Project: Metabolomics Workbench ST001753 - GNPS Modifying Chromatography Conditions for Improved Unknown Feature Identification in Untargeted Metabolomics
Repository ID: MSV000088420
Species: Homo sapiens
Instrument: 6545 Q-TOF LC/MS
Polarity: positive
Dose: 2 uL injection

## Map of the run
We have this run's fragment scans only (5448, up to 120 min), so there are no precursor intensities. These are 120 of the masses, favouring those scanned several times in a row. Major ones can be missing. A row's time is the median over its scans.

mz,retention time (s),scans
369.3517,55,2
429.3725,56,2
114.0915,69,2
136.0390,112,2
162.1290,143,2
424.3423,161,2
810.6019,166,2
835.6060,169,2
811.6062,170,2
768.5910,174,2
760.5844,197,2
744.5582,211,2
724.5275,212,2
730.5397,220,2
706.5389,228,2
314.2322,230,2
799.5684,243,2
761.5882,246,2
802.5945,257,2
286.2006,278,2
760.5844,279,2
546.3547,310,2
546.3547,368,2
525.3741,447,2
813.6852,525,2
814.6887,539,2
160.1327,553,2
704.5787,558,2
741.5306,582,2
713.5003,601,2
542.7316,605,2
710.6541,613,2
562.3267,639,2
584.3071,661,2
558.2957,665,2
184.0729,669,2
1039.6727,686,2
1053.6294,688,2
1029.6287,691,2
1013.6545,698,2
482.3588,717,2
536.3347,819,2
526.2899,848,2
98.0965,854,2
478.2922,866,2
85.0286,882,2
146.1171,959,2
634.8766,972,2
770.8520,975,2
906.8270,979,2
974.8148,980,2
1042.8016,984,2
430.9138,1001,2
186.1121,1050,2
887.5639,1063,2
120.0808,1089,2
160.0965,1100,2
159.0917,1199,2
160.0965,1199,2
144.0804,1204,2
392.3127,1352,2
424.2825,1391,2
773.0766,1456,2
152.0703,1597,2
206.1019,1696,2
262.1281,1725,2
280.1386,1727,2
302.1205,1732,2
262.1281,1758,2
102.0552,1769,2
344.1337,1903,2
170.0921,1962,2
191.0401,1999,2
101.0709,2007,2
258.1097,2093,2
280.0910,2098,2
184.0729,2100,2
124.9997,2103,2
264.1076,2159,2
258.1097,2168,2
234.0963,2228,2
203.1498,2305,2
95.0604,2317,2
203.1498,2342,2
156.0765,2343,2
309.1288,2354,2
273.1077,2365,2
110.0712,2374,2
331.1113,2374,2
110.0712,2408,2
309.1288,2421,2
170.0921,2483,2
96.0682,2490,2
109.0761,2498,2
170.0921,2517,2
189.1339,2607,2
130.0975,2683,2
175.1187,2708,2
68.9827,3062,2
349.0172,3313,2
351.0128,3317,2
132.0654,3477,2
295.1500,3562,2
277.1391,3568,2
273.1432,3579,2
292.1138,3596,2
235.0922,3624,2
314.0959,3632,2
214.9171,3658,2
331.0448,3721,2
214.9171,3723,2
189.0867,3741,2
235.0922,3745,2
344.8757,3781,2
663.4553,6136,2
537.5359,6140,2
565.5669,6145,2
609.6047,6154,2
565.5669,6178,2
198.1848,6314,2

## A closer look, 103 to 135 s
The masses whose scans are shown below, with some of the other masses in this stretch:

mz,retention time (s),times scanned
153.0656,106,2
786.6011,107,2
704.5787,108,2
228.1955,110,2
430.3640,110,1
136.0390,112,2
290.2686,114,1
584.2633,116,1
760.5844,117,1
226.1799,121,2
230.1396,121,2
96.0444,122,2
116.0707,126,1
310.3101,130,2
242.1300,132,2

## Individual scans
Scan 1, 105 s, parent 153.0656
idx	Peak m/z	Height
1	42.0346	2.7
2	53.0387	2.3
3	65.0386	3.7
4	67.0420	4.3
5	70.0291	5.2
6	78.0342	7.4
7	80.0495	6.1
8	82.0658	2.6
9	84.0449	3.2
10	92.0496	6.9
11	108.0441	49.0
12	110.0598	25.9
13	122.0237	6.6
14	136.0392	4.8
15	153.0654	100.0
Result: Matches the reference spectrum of N1-Methyl-2-pyridone-5-carboxamide. Formula C7H8N2O2, ion [M+H]+, structure Cn1cc(C(=N)O)ccc1=O. Belongs to Organoheterocyclic compounds / Pyridines and derivatives.
Peak formulas, by exact mass:
153.0654 = precursor
136.0392 = C7H6NO2+
122.0237 = C6H4NO2+
110.0598 = C6H8NO+
108.0441 = C6H6NO+
92.0496 = C6H6N+
84.0449 = C4H6NO+
82.0658 = C5H8N+
80.0495 = C5H6N+
78.0342 = C5H4N+
70.0291 = C3H4NO+
65.0386 = C5H5+
53.0387 = C4H5+
42.0346 = C2H4N+

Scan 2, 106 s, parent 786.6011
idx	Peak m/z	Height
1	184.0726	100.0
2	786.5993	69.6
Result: Ion formula C44H85NO8P+; adduct and structure open. Class: Glycerophospholipids.
Peak formulas, by exact mass:
786.5993 = precursor
184.0726 = C5H15NO4P+

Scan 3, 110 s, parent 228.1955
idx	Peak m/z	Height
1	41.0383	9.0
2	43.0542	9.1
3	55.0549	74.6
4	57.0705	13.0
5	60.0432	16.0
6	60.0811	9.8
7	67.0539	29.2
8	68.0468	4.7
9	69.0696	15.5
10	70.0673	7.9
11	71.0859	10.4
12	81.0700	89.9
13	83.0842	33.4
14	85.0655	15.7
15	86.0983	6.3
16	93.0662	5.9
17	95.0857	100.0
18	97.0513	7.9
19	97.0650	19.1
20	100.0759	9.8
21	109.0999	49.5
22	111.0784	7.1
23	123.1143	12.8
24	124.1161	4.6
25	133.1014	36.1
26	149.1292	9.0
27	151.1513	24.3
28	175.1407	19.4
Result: Ion formula C13H26NO2+; adduct and structure open.
Peak formulas, by exact mass:
133.1014 = C10H13+
100.0759 = C5H10NO+
97.0650 = C6H9O+
95.0857 = C7H11+
85.0655 = C5H9O+
81.0700 = C6H9+
71.0859 = C5H11+
69.0696 = C5H9+
67.0539 = C5H7+
60.0811 = C3H10N+
57.0705 = C4H9+
55.0549 = C4H7+
43.0542 = C3H7+
41.0383 = C3H5+

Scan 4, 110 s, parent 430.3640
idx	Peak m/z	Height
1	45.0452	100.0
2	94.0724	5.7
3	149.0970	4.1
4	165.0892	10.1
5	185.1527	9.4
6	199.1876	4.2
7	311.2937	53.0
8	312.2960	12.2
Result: Candidate ion formulas, none certain: C23H48N3O4+, score 0.20.

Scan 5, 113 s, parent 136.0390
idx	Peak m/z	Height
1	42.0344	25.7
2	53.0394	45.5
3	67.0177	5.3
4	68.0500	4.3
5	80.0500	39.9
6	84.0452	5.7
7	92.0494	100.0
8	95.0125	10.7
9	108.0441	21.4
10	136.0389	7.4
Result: Ion formula C7H6NO2+; adduct and structure open. Class: Pyridines and derivatives.
Peak formulas, by exact mass:
136.0389 = precursor
108.0441 = C6H6NO+
95.0125 = C5H3O2+
92.0494 = C6H6N+
80.0500 = C5H6N+
67.0177 = C4H3O+
53.0394 = C4H5+

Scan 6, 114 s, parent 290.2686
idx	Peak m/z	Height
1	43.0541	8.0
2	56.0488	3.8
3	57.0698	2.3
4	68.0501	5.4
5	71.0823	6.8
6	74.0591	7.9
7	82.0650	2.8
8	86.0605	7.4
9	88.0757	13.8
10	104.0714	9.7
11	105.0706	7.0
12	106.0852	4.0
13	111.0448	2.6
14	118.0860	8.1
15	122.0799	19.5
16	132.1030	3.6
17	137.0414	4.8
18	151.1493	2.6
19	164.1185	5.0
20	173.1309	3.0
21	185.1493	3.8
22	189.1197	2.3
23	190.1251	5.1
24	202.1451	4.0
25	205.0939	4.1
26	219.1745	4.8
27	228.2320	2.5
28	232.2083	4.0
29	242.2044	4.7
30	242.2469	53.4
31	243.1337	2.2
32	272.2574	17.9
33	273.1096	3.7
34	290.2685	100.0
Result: Ion formula C16H36NO3+; adduct and structure open.
Peak formulas, by exact mass:
290.2685 = precursor
272.2574 = C16H34NO2+
242.2469 = C15H32NO+
228.2320 = C14H30NO+
122.0799 = C4H12NO3+
118.0860 = C5H12NO2+
106.0852 = C4H12NO2+
105.0706 = C8H9+
88.0757 = C4H10NO+
86.0605 = C4H8NO+
82.0650 = C5H8N+
74.0591 = C3H8NO+
68.0501 = C4H6N+
57.0698 = C4H9+
56.0488 = C3H6N+
43.0541 = C3H7+

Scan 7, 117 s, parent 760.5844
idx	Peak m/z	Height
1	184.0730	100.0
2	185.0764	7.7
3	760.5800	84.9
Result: phosphatidylcholine; PC 34:1; C42H82NO8P; [M+H]+.
Peak formulas, by exact mass:
760.5800 = precursor
184.0730 = C5H15NO4P+

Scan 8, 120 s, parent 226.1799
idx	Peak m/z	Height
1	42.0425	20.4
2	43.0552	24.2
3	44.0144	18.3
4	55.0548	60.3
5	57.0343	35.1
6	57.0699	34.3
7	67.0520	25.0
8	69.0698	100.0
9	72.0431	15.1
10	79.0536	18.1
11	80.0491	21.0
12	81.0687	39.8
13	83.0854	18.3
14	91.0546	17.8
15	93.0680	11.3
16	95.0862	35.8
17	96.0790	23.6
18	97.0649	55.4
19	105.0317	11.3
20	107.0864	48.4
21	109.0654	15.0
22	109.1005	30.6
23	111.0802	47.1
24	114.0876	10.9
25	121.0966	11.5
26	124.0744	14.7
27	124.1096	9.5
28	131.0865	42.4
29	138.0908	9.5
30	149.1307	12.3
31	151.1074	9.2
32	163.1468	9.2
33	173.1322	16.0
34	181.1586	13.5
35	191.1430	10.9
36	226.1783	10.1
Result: Best ion formula, uncertain: C13H24NO2+.
Peak formulas, by exact mass:
226.1783 = precursor
191.1430 = C13H19O+
181.1586 = C12H21O+
173.1322 = C13H17+
163.1468 = C12H19+
111.0802 = C7H11O+
109.1005 = C8H13+
109.0654 = C7H9O+
97.0649 = C6H9O+
95.0862 = C7H11+
91.0546 = C7H7+
83.0854 = C6H11+
79.0536 = C6H7+
69.0698 = C5H9+
57.0699 = C4H9+
57.0343 = C3H5O+
55.0548 = C4H7+

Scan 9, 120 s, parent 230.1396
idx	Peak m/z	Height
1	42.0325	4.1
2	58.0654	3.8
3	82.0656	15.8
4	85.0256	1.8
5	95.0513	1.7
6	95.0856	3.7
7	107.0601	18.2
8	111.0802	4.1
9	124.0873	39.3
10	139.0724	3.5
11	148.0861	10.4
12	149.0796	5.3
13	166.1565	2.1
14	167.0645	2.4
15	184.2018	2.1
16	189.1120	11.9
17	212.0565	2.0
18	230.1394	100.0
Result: Ion formula C12H16N5+; adduct and structure open. Class: Diazines.
Peak formulas, by exact mass:
230.1394 = precursor
189.1120 = C10H13N4+
148.0861 = C8H10N3+
124.0873 = C6H10N3+
107.0601 = C6H7N2+
95.0856 = C7H11+
82.0656 = C5H8N+
58.0654 = C3H8N+

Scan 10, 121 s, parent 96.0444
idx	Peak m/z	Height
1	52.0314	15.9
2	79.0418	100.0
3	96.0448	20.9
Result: [M+H]+ of C5H5NO, probably Pyridine-N-oxide, [O-][n+]1ccccc1. Class: Pyridines and derivatives.
Peak formulas, by exact mass:
96.0448 = precursor
79.0418 = C5H5N+•
Ranked candidates for C5H5NO [M+H]+:
Pyridine-N-oxide, [O-][n+]1ccccc1 (75%)
N-cyclopent-2-yn-1-ylidenehydroxylamine, ON=C1C#CCC1 (10%)
not listed (15%)

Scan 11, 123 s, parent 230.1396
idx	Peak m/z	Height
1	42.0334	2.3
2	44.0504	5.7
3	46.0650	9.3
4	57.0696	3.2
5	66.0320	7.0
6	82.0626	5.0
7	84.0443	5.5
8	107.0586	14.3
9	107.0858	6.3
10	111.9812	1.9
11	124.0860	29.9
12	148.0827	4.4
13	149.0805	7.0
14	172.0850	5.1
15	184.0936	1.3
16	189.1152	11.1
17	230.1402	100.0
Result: Best ion formula, uncertain: C12H16N5+. This spectrum alone may not be enough to confirm it.

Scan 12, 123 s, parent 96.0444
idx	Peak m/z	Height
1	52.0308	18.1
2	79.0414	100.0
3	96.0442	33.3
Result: Tentatively Pyridine-N-oxide, [O-][n+]1ccccc1 (C5H5NO, [M+H]+). Class: Pyridines and derivatives.
Peak formulas, by exact mass:
96.0442 = precursor
79.0414 = C5H5N+•
Ranked candidates for C5H5NO [M+H]+:
Pyridine-N-oxide, [O-][n+]1ccccc1 (69%)
O=NC1=CCC=C1 (in silico) (4%)
not listed (27%)

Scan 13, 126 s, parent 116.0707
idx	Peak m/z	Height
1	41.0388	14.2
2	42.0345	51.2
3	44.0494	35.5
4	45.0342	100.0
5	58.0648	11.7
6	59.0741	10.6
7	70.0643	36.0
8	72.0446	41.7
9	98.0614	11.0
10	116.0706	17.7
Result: Ion C5H10NO2+, likely [M+H]+ of C5H9NO2; structure open.
Peak formulas, by exact mass:
116.0706 = precursor
72.0446 = C3H6NO+
70.0643 = C4H8N+
58.0648 = C3H8N+
45.0342 = C2H5O+
44.0494 = C2H6N+
42.0345 = C2H4N+
41.0388 = C3H5+

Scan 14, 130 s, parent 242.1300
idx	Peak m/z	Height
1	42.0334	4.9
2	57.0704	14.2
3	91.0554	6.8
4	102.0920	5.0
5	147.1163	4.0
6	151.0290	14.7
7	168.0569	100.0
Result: Tentatively threo-Dihydrobupropion, CC(NC(C)(C)C)C(O)c1cccc(Cl)c1 or a related isomer (C13H20ClNO, [M+H]+). This scan alone may not settle the call.
Peak formulas, by exact mass:
168.0569 = C9H11ClN+
147.1163 = C11H15+
102.0920 = C5H12NO+
57.0704 = C4H9+
42.0334 = C2H4N+
Ranked candidates for C13H20ClNO [M+H]+:
threo-Dihydrobupropion, CC(NC(C)(C)C)C(O)c1cccc(Cl)c1 (42%)
CC(NC(C)(C)C)C(O)c1ccccc1Cl (in silico) (3%)
2-(tert-butylamino)-1-(4-chlorophenyl)propan-1-ol, CC(NC(C)(C)C)C(O)c1ccc(Cl)cc1 (3%)
not listed (52%)

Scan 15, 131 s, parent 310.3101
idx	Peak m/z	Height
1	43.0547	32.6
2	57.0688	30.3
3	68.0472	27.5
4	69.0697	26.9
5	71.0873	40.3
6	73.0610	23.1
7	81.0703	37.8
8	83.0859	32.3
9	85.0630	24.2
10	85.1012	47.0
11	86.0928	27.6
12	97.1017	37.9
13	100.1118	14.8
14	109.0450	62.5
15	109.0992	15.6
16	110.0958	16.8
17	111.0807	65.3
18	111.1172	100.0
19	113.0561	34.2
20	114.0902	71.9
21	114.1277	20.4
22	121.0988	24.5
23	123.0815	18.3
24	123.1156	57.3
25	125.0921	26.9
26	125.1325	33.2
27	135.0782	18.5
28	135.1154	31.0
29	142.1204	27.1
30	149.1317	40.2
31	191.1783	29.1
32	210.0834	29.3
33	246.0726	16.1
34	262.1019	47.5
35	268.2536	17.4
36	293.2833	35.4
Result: A weak lead: FA 20:1 amide, C20H39NO, [M+H]+.
Peak formulas, by exact mass:
293.2833 = C20H37O+
149.1317 = C11H17+
125.1325 = C9H17+
123.1156 = C9H15+
114.1277 = C7H16N+
114.0902 = C6H12NO+
111.1172 = C8H15+
111.0807 = C7H11O+
110.0958 = C7H12N+
100.1118 = C6H14N+
97.1017 = C7H13+
85.1012 = C6H13+
83.0859 = C6H11+
81.0703 = C6H9+
69.0697 = C5H9+
57.0688 = C4H9+
43.0547 = C3H7+

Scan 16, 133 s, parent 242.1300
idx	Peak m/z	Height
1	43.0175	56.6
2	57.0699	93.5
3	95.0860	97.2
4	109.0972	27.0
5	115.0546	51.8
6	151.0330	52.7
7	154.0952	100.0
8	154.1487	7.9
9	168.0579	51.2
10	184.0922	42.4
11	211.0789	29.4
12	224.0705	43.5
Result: Best ion formula, uncertain: C13H21ClNO+. Class: Benzene and substituted derivatives.
Peak formulas, by exact mass:
168.0579 = C9H11ClN+
115.0546 = C9H7+
95.0860 = C7H11+
57.0699 = C4H9+
43.0175 = C2H3O+

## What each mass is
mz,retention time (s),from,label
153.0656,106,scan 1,"putatively N1-Methyl-2-pyridone-5-carboxamide, C7H8N2O2 [M+H]+"
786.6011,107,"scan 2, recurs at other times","C44H85NO8P+ (perhaps background, or a peak's tail)"
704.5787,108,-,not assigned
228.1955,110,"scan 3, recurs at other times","C13H26NO2+ (perhaps background, or a peak's tail)"
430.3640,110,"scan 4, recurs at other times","not assigned (perhaps background, or a peak's tail)"
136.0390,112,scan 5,C7H6NO2+
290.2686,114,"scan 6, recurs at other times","C16H36NO3+ (perhaps background, or a peak's tail)"
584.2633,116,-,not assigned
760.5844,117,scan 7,"PC 34:1, C42H82NO8P [M+H]+"
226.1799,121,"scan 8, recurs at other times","tentatively C13H24NO2+ (perhaps background, or a peak's tail)"
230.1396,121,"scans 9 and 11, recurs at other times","C12H16N5+ (perhaps background, or a peak's tail)"
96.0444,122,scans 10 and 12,"likely Pyridine-N-oxide, C5H5NO [M+H]+"
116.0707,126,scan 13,probably C5H9NO2 [M+H]+
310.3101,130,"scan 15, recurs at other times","tentatively FA 20:1 amide, C20H39NO [M+H]+ (perhaps background, or a peak's tail)"
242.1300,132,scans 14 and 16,"tentatively threo-Dihydrobupropion or an isomer, C13H20ClNO [M+H]+"